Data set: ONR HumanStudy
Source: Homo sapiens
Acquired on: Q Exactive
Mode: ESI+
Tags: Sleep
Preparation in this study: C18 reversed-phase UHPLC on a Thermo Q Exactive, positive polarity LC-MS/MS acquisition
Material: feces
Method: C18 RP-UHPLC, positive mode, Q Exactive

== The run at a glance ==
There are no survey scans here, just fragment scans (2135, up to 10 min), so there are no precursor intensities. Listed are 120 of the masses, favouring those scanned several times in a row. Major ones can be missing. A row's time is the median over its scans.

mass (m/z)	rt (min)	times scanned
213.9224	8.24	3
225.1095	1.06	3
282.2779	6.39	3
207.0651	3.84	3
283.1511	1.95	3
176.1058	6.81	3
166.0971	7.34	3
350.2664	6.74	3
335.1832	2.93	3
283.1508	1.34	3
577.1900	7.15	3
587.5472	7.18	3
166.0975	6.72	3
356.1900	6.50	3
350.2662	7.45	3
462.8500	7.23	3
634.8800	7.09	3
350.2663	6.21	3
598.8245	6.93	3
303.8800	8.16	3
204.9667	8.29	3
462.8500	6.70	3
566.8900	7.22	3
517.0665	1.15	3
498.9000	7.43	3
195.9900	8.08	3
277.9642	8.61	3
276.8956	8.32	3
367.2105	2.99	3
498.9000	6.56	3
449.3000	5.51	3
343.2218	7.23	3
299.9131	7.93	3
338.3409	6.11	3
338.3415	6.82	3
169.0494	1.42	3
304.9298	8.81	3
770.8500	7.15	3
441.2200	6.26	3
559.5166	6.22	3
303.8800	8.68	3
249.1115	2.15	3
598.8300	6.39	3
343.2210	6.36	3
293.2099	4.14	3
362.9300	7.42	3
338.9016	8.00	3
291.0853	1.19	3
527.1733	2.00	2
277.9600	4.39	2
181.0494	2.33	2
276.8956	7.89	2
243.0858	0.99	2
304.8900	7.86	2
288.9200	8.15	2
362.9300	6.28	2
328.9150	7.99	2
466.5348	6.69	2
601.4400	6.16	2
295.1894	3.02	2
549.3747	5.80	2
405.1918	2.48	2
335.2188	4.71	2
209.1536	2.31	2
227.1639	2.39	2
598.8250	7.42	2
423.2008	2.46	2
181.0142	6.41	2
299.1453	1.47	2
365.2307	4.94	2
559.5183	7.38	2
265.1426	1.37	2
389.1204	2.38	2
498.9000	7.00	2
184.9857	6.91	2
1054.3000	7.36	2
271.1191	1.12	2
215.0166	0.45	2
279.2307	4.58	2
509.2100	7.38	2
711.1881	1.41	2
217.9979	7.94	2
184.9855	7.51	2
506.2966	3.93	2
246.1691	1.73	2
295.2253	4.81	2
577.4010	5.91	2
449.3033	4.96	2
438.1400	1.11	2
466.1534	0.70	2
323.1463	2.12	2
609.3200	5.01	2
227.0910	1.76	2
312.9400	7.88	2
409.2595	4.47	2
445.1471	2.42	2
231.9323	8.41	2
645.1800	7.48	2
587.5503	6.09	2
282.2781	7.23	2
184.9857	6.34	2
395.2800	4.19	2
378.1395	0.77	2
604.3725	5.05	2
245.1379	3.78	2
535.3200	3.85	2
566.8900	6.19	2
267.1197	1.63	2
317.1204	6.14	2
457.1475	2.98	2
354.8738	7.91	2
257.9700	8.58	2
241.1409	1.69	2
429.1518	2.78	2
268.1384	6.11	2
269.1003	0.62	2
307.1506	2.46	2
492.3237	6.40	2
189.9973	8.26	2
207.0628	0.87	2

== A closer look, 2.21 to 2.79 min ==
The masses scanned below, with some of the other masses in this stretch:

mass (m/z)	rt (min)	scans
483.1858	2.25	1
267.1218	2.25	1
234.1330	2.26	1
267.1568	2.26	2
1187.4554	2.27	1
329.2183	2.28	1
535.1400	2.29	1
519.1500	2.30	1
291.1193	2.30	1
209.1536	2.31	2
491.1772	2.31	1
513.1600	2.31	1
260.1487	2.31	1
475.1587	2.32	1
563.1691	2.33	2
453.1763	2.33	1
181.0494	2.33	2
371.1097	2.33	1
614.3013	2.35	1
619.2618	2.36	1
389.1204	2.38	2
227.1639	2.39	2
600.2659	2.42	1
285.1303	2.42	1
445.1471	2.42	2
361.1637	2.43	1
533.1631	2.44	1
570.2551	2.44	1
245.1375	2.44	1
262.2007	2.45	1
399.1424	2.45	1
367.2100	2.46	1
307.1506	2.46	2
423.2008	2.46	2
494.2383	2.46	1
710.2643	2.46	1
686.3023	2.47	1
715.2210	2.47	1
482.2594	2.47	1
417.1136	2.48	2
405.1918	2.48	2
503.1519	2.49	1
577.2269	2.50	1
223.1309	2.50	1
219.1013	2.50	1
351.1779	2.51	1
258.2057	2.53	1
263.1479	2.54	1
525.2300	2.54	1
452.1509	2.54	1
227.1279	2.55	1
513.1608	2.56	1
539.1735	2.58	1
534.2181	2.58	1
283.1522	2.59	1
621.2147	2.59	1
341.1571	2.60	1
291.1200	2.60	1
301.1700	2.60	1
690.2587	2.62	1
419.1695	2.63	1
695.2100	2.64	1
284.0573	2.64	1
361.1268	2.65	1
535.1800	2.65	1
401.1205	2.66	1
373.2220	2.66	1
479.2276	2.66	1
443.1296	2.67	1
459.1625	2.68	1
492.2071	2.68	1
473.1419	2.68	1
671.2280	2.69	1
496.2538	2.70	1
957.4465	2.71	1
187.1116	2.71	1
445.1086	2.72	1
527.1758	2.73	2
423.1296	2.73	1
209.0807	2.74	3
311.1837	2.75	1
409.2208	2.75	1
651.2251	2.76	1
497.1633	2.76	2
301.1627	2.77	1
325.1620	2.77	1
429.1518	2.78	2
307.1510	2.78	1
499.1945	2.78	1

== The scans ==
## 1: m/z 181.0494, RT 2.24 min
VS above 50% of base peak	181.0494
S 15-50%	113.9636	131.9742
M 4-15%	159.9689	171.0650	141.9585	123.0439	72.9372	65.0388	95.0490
The ion is C9H9O4+. Some main peaks are unassigned, so the spectrum may be mixed.

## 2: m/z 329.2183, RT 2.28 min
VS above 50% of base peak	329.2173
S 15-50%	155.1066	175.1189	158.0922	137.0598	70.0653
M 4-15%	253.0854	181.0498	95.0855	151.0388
Likely formula C15H28N4O4 ([M+H]+, ion C15H29N4O4+). Likely class: Carboxylic acids and derivatives.
Assigned peaks: 70.0653 C4H8N+; 95.0855 C7H11+; 137.0598 C8H9O2+; 151.0388 C8H7O3+; 155.1066 C9H15O2+; 158.0922 C6H12N3O2+; 175.1189 C6H15N4O2+; 329.2173 C15H29N4O4+ (precursor)

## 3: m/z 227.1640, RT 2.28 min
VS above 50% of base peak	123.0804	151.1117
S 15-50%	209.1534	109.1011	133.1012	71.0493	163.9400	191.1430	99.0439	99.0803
The ion is C13H23O3+.
Assigned peaks: 71.0493 C4H7O+; 99.0439 C5H7O2+; 99.0803 C6H11O+; 109.1011 C8H13+; 123.0804 C8H11O+; 133.1012 C10H13+; 151.1117 C10H15O+ (C3H8O2 lost); 191.1430 C13H19O+ (2 H2O lost); 209.1534 C13H21O2+ (H2O lost)

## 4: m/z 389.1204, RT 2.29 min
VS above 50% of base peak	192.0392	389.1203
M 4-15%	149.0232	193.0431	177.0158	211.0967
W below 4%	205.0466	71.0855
Likely formula C18H22O8 ([M+Na]+, ion C18H22NaO8+).
Assigned peaks: 149.0232 C8H5O3+; 177.0158 C7H6NaO4+; 211.0967 C11H15O4+; 389.1203 C18H22NaO8+ (precursor)
Candidates for C18H22O8 [M+Na]+, with the chance of each: COc1cc(C(O)C(CO)Oc2c(OC)cc(O)cc2OC)ccc1O 0.15; COc1cc(C(O)COc2c(OC)cc(O)cc2OC)cc(OC)c1O (in silico) 0.03; not listed 0.82

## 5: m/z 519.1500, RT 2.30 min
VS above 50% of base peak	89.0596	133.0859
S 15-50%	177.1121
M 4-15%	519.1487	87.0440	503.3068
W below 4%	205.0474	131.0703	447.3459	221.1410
Likely formula C23H28O12 ([M+Na]+, ion C23H28NaO12+). Likely class: Tannins.
Assigned peaks: 87.0440 C4H7O2+; 89.0596 C4H9O2+; 133.0859 C6H13O3+; 177.1121 C8H17O4+; 519.1487 C23H28NaO12+ (precursor)
Candidates for C23H28O12 [M+Na]+, with the chance of each: COc1cc(CO)ccc1OC1OC(COC(=O)c2cc(OC)c(O)c(OC)c2)C(O)C(O)C1O 0.18; COc1cc(C(=O)OCC2OC(Oc3ccc(CCO)cc3O)C(O)C(O)C2O)cc(OC)c1O 0.11; COc1cc(C(=O)OCC2OC(Oc3cc(CCO)ccc3O)C(O)C(O)C2O)cc(OC)c1O 0.04; COc1cc(C(=O)OCC2OC(OCCc3ccc(O)c(O)c3)C(O)C(O)C2O)cc(OC)c1O 0.04; not listed 0.63

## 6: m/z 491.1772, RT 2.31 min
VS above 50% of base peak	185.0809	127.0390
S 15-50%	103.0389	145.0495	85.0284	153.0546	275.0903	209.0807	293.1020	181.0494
Likely formula C21H30O13 ([M+H]+, ion C21H31O13+). Likely class: Saccharolipids.
Assigned peaks: 85.0284 C4H5O2+; 103.0389 C4H7O3+; 127.0390 C6H7O3+; 145.0495 C6H9O4+; 153.0546 C8H9O3+; 181.0494 C9H9O4+; 185.0809 C9H13O4+; 209.0807 C11H13O4+; 293.1020 C15H17O6+
Candidates for C21H30O13 [M+H]+, with the chance of each: COc1cc(OC2OC(COC(=O)CC(C)(O)CC(=O)O)C(O)C(O)C2O)cc(OC)c1OC (in silico) 0.21; not listed 0.79

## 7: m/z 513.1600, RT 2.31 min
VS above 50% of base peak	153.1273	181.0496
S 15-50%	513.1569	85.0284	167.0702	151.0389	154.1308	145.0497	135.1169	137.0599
Elutes with scan 6, and the two masses fit one molecule, C21H30O13, as [M+H]+ there and [M+Na]+ here. So this ion is probably C21H30NaO13+.
Assigned peaks: 85.0284 C4H5O2+; 135.1169 C10H15+; 137.0599 C8H9O2+; 145.0497 C6H9O4+; 151.0389 C8H7O3+; 153.1273 C10H17O+; 167.0702 C9H11O3+; 181.0496 C9H9O4+; 513.1569 C21H30NaO13+ (precursor)

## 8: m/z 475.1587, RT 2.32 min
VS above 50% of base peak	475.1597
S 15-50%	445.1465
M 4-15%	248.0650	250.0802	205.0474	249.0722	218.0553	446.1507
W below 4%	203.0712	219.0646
Likely formula C22H28O10 ([M+Na]+, ion C22H28NaO10+).
Assigned peaks: 203.0712 C12H11O3+; 205.0474 C9H10NaO4+; 249.0722 C11H14NaO5+; 445.1465 C21H26NaO9+ (CH2O lost); 475.1597 C22H28NaO10+ (precursor)
Candidates for C22H28O10 [M+Na]+, with the chance of each: COc1cc(C(O)C(CO)Oc2c(OC)cc(C(=O)CCO)cc2OC)cc(OC)c1O (in silico) 0.11; COc1cc(C(O)C(CO)Oc2c(OC)cc(C3OC3CO)cc2OC)cc(OC)c1O (in silico) 0.03; not listed 0.86

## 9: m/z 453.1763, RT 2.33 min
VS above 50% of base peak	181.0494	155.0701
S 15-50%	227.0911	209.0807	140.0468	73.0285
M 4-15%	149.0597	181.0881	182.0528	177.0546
Appears at about the same time as scan 8, and the two masses fit one molecule, C22H28O10, as [M+Na]+ there and [M+H]+ here. The ion is then C22H29O10+.
Assigned peaks: 73.0285 C3H5O2+; 149.0597 C9H9O2+; 155.0701 C8H11O3+; 177.0546 C10H9O3+; 181.0494 C9H9O4+; 209.0807 C11H13O4+; 227.0911 C11H15O5+

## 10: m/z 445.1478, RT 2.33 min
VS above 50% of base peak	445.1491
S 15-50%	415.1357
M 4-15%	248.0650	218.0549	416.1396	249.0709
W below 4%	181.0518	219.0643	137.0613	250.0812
Tentatively COc1cc(C(O)C(CO)Oc2c(OC)cc(C(=O)CCO)cc2OC)ccc1O or a related isomer (C21H26O9, [M+Na]+).
Assigned peaks: 415.1357 C20H24NaO8+ (CH2O lost); 445.1491 C21H26NaO9+ (precursor)
Candidates for C21H26O9 [M+Na]+, with the chance of each: COc1cc(C(O)C(CO)Oc2c(OC)cc(C(=O)CCO)cc2OC)ccc1O 0.31; not listed 0.69

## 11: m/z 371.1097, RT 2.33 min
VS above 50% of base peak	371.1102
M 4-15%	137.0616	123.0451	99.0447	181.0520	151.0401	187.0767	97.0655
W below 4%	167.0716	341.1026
The ion is C18H20NaO7+. This ion alone may not settle the call.
Assigned peaks: 97.0655 C6H9O+; 99.0447 C5H7O2+; 123.0451 C7H7O2+; 151.0401 C8H7O3+; 167.0716 C9H11O3+; 187.0767 C12H11O2+; 371.1102 C18H20NaO7+ (precursor)

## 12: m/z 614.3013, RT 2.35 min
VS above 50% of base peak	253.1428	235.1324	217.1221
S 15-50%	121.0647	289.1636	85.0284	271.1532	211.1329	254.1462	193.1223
Likely formula C26H44O15 ([M+NH4]+, ion C26H48NO15+). Likely class: Fatty Acyls.
Assigned peaks: 85.0284 C4H5O2+; 121.0647 C8H9O+; 193.1223 C12H17O2+; 211.1329 C12H19O3+; 217.1221 C14H17O2+; 235.1324 C14H19O3+; 253.1428 C14H21O4+; 271.1532 C14H23O5+; 289.1636 C14H25O6+

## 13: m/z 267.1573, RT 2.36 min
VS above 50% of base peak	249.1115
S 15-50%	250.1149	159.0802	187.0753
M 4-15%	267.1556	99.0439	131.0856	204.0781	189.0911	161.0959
Tentative composition C13H24NaO4+. This ion alone may not settle the call. Some main peaks are unassigned, so the spectrum may be mixed.

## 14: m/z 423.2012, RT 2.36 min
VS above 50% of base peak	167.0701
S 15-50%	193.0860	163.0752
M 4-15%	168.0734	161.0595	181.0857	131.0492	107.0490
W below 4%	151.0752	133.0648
[M+H]+ of C22H30O8; best candidate, uncertain: 5,5'-Dimethoxysecoisolariciresinol, COc1cc(CC(CO)C(CO)Cc2cc(OC)c(O)c(OC)c2)cc(OC)c1O. Likely class: Dibenzylbutane lignans.
Assigned peaks: 107.0490 C7H7O+; 131.0492 C9H7O+; 161.0595 C10H9O2+; 163.0752 C10H11O2+; 167.0701 C9H11O3+; 181.0857 C10H13O3+; 193.0860 C11H13O3+
Candidates for C22H30O8 [M+H]+, with the chance of each: 5,5'-Dimethoxysecoisolariciresinol, COc1cc(CC(CO)C(CO)Cc2cc(OC)c(O)c(OC)c2)cc(OC)c1O 0.56; COc1cc(CC(O)C(O)CC(O)CCc2cc(OC)c(O)c(OC)c2)ccc1O 0.04; not listed 0.40

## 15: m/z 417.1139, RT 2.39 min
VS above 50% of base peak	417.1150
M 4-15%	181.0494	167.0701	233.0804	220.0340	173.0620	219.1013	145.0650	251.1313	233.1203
Tentative formulas, best first: C20H22ClN4O2S+ 0.08.

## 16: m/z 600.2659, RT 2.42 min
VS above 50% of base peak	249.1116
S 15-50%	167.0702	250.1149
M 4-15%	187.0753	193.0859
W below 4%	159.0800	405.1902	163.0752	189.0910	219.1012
Neutral formula C28H38O13 ([M+NH4]+); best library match Lyoniresinol 9'-glucoside, SMILES COc1cc(C2c3c(cc(OC)c(O)c3OC)CC(CO)C2COC2OC(CO)C(O)C(O)C2O)cc(OC)c1O. Ambiguous: COc1cc(C2c3cc(OC)c(OC4OC(CO)C(O)C(O)C4O)c(OC)c3CC(CO)C2CO)cc(OC)c1O fits too. Belongs to Lignan glycosides.
Assigned peaks: 159.0800 C11H11O+; 167.0702 C9H11O3+; 187.0753 C12H11O2+; 189.0910 C12H13O2+; 219.1012 C13H15O3+; 249.1116 C14H17O4+

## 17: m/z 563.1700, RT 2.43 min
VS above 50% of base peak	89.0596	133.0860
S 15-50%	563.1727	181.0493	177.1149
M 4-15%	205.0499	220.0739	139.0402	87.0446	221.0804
By mass alone: 89.0596 C4H9O2+, 87.0446 C4H7O2+. Commonly read as 89.0596 (polyethylene glycol unit), though other structures fit. Tentative formulas, best first: C22H31N2O15+ 0.08.

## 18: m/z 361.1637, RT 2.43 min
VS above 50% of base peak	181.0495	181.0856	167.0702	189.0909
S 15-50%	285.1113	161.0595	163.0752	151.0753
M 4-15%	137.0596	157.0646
The ion is C20H25O6+.
Assigned peaks: 137.0596 C8H9O2+; 151.0753 C9H11O2+; 157.0646 C11H9O+; 161.0595 C10H9O2+; 163.0752 C10H11O2+; 167.0702 C9H11O3+; 181.0495 C9H9O4+; 181.0856 C10H13O3+; 189.0909 C12H13O2+; 285.1113 C17H17O4+ (C3H8O2 lost)

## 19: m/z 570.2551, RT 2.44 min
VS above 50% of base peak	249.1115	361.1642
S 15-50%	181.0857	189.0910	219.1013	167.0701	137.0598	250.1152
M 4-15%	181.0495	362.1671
Likely formula C27H36O12 ([M+NH4]+, ion C27H40NO12+).
Assigned peaks: 137.0598 C8H9O2+; 167.0701 C9H11O3+; 181.0495 C9H9O4+; 181.0857 C10H13O3+; 189.0910 C12H13O2+; 219.1013 C13H15O3+; 249.1115 C14H17O4+; 361.1642 C20H25O6+

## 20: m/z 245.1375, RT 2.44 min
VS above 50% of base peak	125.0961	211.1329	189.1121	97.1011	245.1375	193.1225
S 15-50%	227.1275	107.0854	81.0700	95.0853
The ion is C12H21O5+.
Assigned peaks: 81.0700 C6H9+; 95.0853 C7H11+; 97.1011 C7H13+; 107.0854 C8H11+; 125.0961 C8H13O+; 189.1121 C9H17O4+ (C3H4O lost); 227.1275 C12H19O4+ (H2O lost); 245.1375 C12H21O5+ (precursor)

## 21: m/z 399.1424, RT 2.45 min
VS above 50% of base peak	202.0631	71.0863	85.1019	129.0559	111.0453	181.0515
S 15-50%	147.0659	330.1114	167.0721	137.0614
By mass alone: 111.0453 C6H7O2+, 85.1019 C6H13+, 71.0863 C5H11+.

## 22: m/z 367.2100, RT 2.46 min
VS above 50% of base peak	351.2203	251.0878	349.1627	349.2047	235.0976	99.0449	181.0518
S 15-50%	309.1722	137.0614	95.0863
By mass alone: 99.0449 C5H7O2+, 95.0863 C7H11+.

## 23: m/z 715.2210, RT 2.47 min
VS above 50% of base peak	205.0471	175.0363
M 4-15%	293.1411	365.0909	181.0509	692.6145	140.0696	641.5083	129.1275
Likely formula C33H40O16 ([M+Na]+, ion C33H40NaO16+). Likely class: Tannins. This ion alone may not settle the call.
Assigned peaks: 129.1275 C8H17O+; 175.0363 C8H8NaO3+; 181.0509 C9H9O4+; 205.0471 C9H10NaO4+

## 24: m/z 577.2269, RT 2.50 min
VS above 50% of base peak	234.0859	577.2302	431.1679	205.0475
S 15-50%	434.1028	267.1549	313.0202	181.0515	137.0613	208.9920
Likely formula C27H38O12 ([M+Na]+, ion C27H38NaO12+). Likely class: Lignan glycosides.
Assigned peaks: 205.0475 C9H10NaO4+; 267.1549 C13H24NaO4+; 313.0202 C12H9O10+; 431.1679 C21H28NaO8+; 577.2302 C27H38NaO12+ (precursor)
Candidates for C27H38O12 [M+Na]+, with the chance of each: COc1cc(C(O)C(CO)Oc2c(OC)cc(CCCO)cc2OC)ccc1OC1OC(C)C(O)C(O)C1O 0.10; COc1cc(C(O)C(CO)Oc2c(CO)cc(CCCO)cc2OC)ccc1OC1OC(C)C(O)C(O)C1O 0.03; not listed 0.87

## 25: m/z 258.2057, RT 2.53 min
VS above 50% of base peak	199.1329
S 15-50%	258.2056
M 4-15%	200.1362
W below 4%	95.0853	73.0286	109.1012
The ion is C14H28NO3+.
Assigned peaks: 199.1329 C11H19O3+ (C3H9N lost); 258.2056 C14H28NO3+ (precursor)
Candidates for C14H28NO3 [M]+, with the chance of each: CC(=O)CCCCCCC(=O)OCC[N+](C)(C)C (in silico) 0.12; C[N+](C)(C)CCOC(=O)CCCCCCCC=O (in silico) 0.05; not listed 0.83

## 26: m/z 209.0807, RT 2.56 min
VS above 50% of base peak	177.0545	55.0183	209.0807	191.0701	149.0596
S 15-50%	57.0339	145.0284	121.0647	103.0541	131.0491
C11H12O4, [M+H]+: Sinapaldehyde or an isomer (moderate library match). COc1cc(C=CC=O)cc(OC)c1O. Compound class: Benzenoids / Phenols.
Assigned peaks: 55.0183 C3H3O+; 103.0541 C8H7+; 121.0647 C8H9O+ (C3H4O3 lost); 131.0491 C9H7O+ (C2H6O3 lost); 145.0284 C9H5O2+; 149.0596 C9H9O2+ (C2H4O2 lost); 177.0545 C10H9O3+ (CH4O lost); 191.0701 C11H11O3+ (H2O lost); 209.0807 C11H13O4+ (precursor)

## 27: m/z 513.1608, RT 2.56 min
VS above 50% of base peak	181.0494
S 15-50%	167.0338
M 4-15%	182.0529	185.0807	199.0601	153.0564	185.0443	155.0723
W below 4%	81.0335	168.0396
Likely formula C23H28O13 ([M+H]+, ion C23H29O13+). This scan alone may not settle the call.
Assigned peaks: 167.0338 C8H7O4+; 181.0494 C9H9O4+; 185.0443 C8H9O5+; 185.0807 C9H13O4+; 199.0601 C9H11O5+

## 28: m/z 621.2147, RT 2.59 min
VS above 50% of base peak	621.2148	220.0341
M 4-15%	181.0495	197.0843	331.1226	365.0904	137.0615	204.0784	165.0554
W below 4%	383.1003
Likely formula C28H38O14 ([M+Na]+, ion C28H38NaO14+).
Assigned peaks: 165.0554 C9H9O3+; 181.0495 C9H9O4+; 331.1226 C11H23O11+; 365.0904 C10H21O14+; 383.1003 C17H19O10+; 621.2148 C28H38NaO14+ (precursor)

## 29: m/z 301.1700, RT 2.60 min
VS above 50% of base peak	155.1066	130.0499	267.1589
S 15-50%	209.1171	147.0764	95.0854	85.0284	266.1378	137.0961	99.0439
By mass alone: 95.0854 C7H11+, 85.0284 C4H5O2+.

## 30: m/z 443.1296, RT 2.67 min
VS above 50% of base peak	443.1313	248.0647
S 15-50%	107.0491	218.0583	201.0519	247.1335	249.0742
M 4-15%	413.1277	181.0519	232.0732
Tentative composition C21H24NaO9+. May be an in-source fragment.
Assigned peaks: 107.0491 C7H7O+; 201.0519 C10H10NaO3+; 247.1335 C15H19O3+; 443.1313 C21H24NaO9+ (precursor)

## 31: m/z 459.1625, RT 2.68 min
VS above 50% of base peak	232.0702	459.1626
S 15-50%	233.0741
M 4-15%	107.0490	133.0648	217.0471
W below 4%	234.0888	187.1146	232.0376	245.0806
Likely formula C22H28O9 ([M+Na]+, ion C22H28NaO9+).
Assigned peaks: 107.0490 C7H7O+; 133.0648 C9H9O+; 217.0471 C10H10NaO4+; 459.1626 C22H28NaO9+ (precursor)
Candidates for C22H28O9 [M+Na]+, with the chance of each: COc1cc(C(O)C(CO)Oc2c(OC)cc(C=CCO)cc2OC)cc(OC)c1O 0.49; not listed 0.51

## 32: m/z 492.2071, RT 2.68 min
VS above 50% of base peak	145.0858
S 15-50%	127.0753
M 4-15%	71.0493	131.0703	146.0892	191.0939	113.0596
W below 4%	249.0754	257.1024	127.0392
Likely formula C21H30O12 ([M+NH4]+, ion C21H34NO12+).
Assigned peaks: 71.0493 C4H7O+; 113.0596 C6H9O2+; 127.0753 C7H11O2+; 131.0703 C6H11O3+; 145.0858 C7H13O3+

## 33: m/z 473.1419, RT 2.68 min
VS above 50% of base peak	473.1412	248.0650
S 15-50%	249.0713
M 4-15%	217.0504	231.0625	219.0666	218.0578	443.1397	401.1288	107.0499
The ion is C22H26NaO10+. Likely class: Organooxygen compounds.
Assigned peaks: 107.0499 C7H7O+; 217.0504 C12H9O4+; 219.0666 C12H11O4+; 231.0625 C11H12NaO4+; 473.1412 C22H26NaO10+ (precursor)

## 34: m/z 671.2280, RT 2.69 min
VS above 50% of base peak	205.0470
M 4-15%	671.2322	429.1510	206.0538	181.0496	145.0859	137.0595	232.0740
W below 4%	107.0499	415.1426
Tentative formulas, best first: C32H40NaO14+ 0.22.

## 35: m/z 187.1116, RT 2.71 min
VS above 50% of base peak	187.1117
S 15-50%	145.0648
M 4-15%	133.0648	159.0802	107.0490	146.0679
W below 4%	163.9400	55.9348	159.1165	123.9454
The ion is C13H15O+. May be an in-source fragment.
Assigned peaks: 107.0490 C7H7O+ (C6H8 lost); 133.0648 C9H9O+ (C4H6 lost); 145.0648 C10H9O+ (C3H6 lost); 159.0802 C11H11O+ (C2H4 lost); 159.1165 C12H15+ (CO lost); 187.1117 C13H15O+ (precursor)

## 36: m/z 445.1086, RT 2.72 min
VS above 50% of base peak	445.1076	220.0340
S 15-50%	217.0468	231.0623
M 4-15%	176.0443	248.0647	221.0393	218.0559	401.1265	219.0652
Likely formula C20H22O10 ([M+Na]+, ion C20H22NaO10+).
Assigned peaks: 217.0468 C10H10NaO4+; 219.0652 C12H11O4+; 231.0623 C11H12NaO4+; 445.1076 C20H22NaO10+ (precursor)
Candidates for C20H22O10 [M+Na]+, with the chance of each: COc1cc(C(=O)C(CO)Oc2c(OC)cc(C(=O)O)cc2OC)cc(OC)c1O 0.49; not listed 0.51

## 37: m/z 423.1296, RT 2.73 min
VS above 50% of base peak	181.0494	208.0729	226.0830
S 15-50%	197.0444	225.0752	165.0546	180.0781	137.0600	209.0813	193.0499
Elutes with scan 36, and the two masses fit one molecule, C20H22O10, as [M+Na]+ there and [M+H]+ here. So this ion is probably C20H23O10+.
Assigned peaks: 137.0600 C8H9O2+; 165.0546 C9H9O3+; 181.0494 C9H9O4+; 193.0499 C10H9O4+; 197.0444 C9H9O5+; 209.0813 C11H13O4+; 225.0752 C11H13O5+
Candidates for C20H22O10 [M+H]+, with the chance of each: COc1cc(C(=O)C(CO)Oc2c(OC)cc(C(=O)O)cc2OC)cc(OC)c1O 0.47; not listed 0.53

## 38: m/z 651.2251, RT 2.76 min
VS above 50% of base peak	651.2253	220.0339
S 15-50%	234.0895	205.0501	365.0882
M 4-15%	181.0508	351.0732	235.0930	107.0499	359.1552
Tentative formulas, best first: C29H40NaO15+ 0.33.

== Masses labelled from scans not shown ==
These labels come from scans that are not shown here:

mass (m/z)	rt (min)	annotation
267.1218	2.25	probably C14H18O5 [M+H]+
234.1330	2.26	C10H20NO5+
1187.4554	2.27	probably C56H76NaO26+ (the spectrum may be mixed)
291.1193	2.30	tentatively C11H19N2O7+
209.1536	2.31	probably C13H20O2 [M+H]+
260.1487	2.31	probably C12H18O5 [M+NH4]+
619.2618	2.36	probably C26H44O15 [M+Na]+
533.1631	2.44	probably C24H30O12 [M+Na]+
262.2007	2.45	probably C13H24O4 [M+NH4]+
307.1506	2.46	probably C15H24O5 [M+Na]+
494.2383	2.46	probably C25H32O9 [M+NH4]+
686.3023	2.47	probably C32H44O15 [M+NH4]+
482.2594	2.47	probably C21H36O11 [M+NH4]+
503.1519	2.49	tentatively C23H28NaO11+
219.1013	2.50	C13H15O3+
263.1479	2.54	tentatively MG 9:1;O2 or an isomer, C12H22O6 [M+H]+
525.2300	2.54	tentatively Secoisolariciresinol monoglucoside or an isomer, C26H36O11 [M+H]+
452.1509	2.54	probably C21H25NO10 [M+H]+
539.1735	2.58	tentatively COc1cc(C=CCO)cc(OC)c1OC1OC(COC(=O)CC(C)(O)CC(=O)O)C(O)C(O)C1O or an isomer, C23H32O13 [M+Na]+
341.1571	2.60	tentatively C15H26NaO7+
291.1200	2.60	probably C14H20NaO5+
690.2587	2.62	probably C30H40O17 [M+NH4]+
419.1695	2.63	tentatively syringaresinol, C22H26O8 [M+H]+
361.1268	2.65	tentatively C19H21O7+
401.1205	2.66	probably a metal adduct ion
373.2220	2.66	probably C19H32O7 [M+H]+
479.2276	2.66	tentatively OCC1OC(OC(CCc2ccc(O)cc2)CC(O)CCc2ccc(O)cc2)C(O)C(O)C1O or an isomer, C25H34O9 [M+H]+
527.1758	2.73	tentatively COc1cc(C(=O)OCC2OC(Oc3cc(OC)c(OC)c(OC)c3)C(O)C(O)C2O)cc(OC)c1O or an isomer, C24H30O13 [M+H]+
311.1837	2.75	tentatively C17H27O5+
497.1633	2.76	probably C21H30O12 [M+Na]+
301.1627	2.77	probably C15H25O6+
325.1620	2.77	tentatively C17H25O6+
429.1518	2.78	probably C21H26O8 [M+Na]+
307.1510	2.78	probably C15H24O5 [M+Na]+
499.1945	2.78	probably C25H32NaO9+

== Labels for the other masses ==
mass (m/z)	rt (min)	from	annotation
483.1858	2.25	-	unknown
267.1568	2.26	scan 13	tentatively C13H24NaO4+ (the spectrum may be mixed)
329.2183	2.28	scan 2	probably C15H28N4O4 [M+H]+
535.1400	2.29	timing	probably [M+2Na-H]+ of the molecule that gives 491.1772 (C21H30O13)
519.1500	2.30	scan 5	probably C23H28O12 [M+Na]+
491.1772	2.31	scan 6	probably C21H30O13 [M+H]+
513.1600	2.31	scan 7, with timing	probably [M+Na]+ of the molecule that gives 491.1772 (C21H30O13)
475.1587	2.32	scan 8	probably C22H28O10 [M+Na]+
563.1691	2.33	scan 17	unknown
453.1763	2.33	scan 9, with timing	probably [M+H]+ of the molecule that gives 475.1587 (C22H28O10)
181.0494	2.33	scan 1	probably C9H9O4+ (the spectrum may be mixed)
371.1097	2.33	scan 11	probably C18H20NaO7+
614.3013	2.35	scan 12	probably C26H44O15 [M+NH4]+
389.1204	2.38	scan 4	probably C18H22O8 [M+Na]+
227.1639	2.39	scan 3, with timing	probably [M+H-H2O]+ of the molecule that gives 262.2007 (C13H24O4)
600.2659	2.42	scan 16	putatively Lyoniresinol 9'-glucoside or an isomer, C28H38O13 [M+NH4]+
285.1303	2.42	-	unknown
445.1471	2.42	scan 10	tentatively COc1cc(C(O)C(CO)Oc2c(OC)cc(C(=O)CCO)cc2OC)ccc1O or an isomer, C21H26O9 [M+Na]+
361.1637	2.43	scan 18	C20H25O6+
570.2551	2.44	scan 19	probably C27H36O12 [M+NH4]+
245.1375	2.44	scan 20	C12H21O5+
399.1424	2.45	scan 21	unknown
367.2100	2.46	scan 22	unknown
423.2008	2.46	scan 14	tentatively 5,5'-Dimethoxysecoisolariciresinol, C22H30O8 [M+H]+
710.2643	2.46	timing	probably [M+NH4]+ of the molecule that gives 715.2210 (C33H40O16)
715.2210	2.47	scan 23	probably C33H40O16 [M+Na]+
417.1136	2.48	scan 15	unknown
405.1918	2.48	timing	probably [M+H-H2O]+ of the molecule that gives 423.2008 (tentatively 5,5'-Dimethoxysecoisolariciresinol)
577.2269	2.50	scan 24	probably C27H38O12 [M+Na]+
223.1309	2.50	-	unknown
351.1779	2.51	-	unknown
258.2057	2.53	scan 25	C14H28NO3+
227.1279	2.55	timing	probably [M+H-2H2O]+ of the molecule that gives 263.1479 (tentatively MG 9:1;O2 or an isomer)
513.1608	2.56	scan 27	probably C23H28O13 [M+H]+
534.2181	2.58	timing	probably [M+NH4]+ of the molecule that gives 539.1735 (C23H32O13)
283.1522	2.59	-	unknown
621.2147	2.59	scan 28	probably C28H38O14 [M+Na]+
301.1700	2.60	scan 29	unknown
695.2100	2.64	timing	probably [M+Na]+ of the molecule that gives 690.2587 (C30H40O17)
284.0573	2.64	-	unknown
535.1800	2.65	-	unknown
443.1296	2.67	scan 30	tentatively C21H24NaO9+
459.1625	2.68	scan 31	probably C22H28O9 [M+Na]+
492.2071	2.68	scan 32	probably C21H30O12 [M+NH4]+
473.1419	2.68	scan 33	C22H26NaO10+
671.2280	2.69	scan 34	unknown
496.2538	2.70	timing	probably [M+NH4]+ of the molecule that gives 479.2276 (C25H34O9)
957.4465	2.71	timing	probably [2M+H]+ of the molecule that gives 479.2276 (C25H34O9)
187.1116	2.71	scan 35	C13H15O+
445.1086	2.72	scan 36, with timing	probably [M+Na]+ of the molecule that gives 423.1296 (C20H22O10)
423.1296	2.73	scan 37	probably C20H22O10 [M+H]+
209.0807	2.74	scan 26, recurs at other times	tentatively Sinapaldehyde or an isomer, C11H12O4 [M+H]+ (perhaps background, or a peak's tail)
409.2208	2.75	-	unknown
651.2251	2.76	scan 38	unknown

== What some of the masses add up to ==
- At 2.31 min, 3 masses probably come from one molecule, C21H30O13: 491.1772 [M+H]+, 513.1600 [M+Na]+ and 535.1400 [M+2Na-H]+.
- At 2.32 min, 2 masses probably come from one molecule, C22H28O10: 475.1587 [M+Na]+ and 453.1763 [M+H]+.
- At 2.45 min, 2 masses probably come from one molecule, C13H24O4: 262.2007 [M+NH4]+ and 227.1639 [M+H-H2O]+.
- At 2.46 min, 2 masses probably come from one molecule, tentatively 5,5'-Dimethoxysecoisolariciresinol (C22H30O8): 423.2008 [M+H]+ and 405.1918 [M+H-H2O]+.
- At 2.47 min, 2 masses probably come from one molecule, C33H40O16: 715.2210 [M+Na]+ and 710.2643 [M+NH4]+.
- At 2.54 min, 2 masses probably come from one molecule, tentatively MG 9:1;O2 or an isomer (C12H22O6): 263.1479 [M+H]+ and 227.1279 [M+H-2H2O]+.
- At 2.58 min, 2 masses probably come from one molecule, tentatively COc1cc(C=CCO)cc(OC)c1OC1OC(COC(=O)CC(C)(O)CC(=O)O)C(O)C(O)C1O or an isomer (C23H32O13): 539.1735 [M+Na]+ and 534.2181 [M+NH4]+.
- At 2.62 min, 2 masses probably come from one molecule, C30H40O17: 690.2587 [M+NH4]+ and 695.2100 [M+Na]+.
- At 2.66 min, 3 masses probably come from one molecule, tentatively OCC1OC(OC(CCc2ccc(O)cc2)CC(O)CCc2ccc(O)cc2)C(O)C(O)C1O or an isomer (C25H34O9): 479.2276 [M+H]+, 496.2538 [M+NH4]+ and 957.4465 [2M+H]+.
- At 2.73 min, 2 masses probably come from one molecule, C20H22O10: 423.1296 [M+H]+ and 445.1086 [M+Na]+.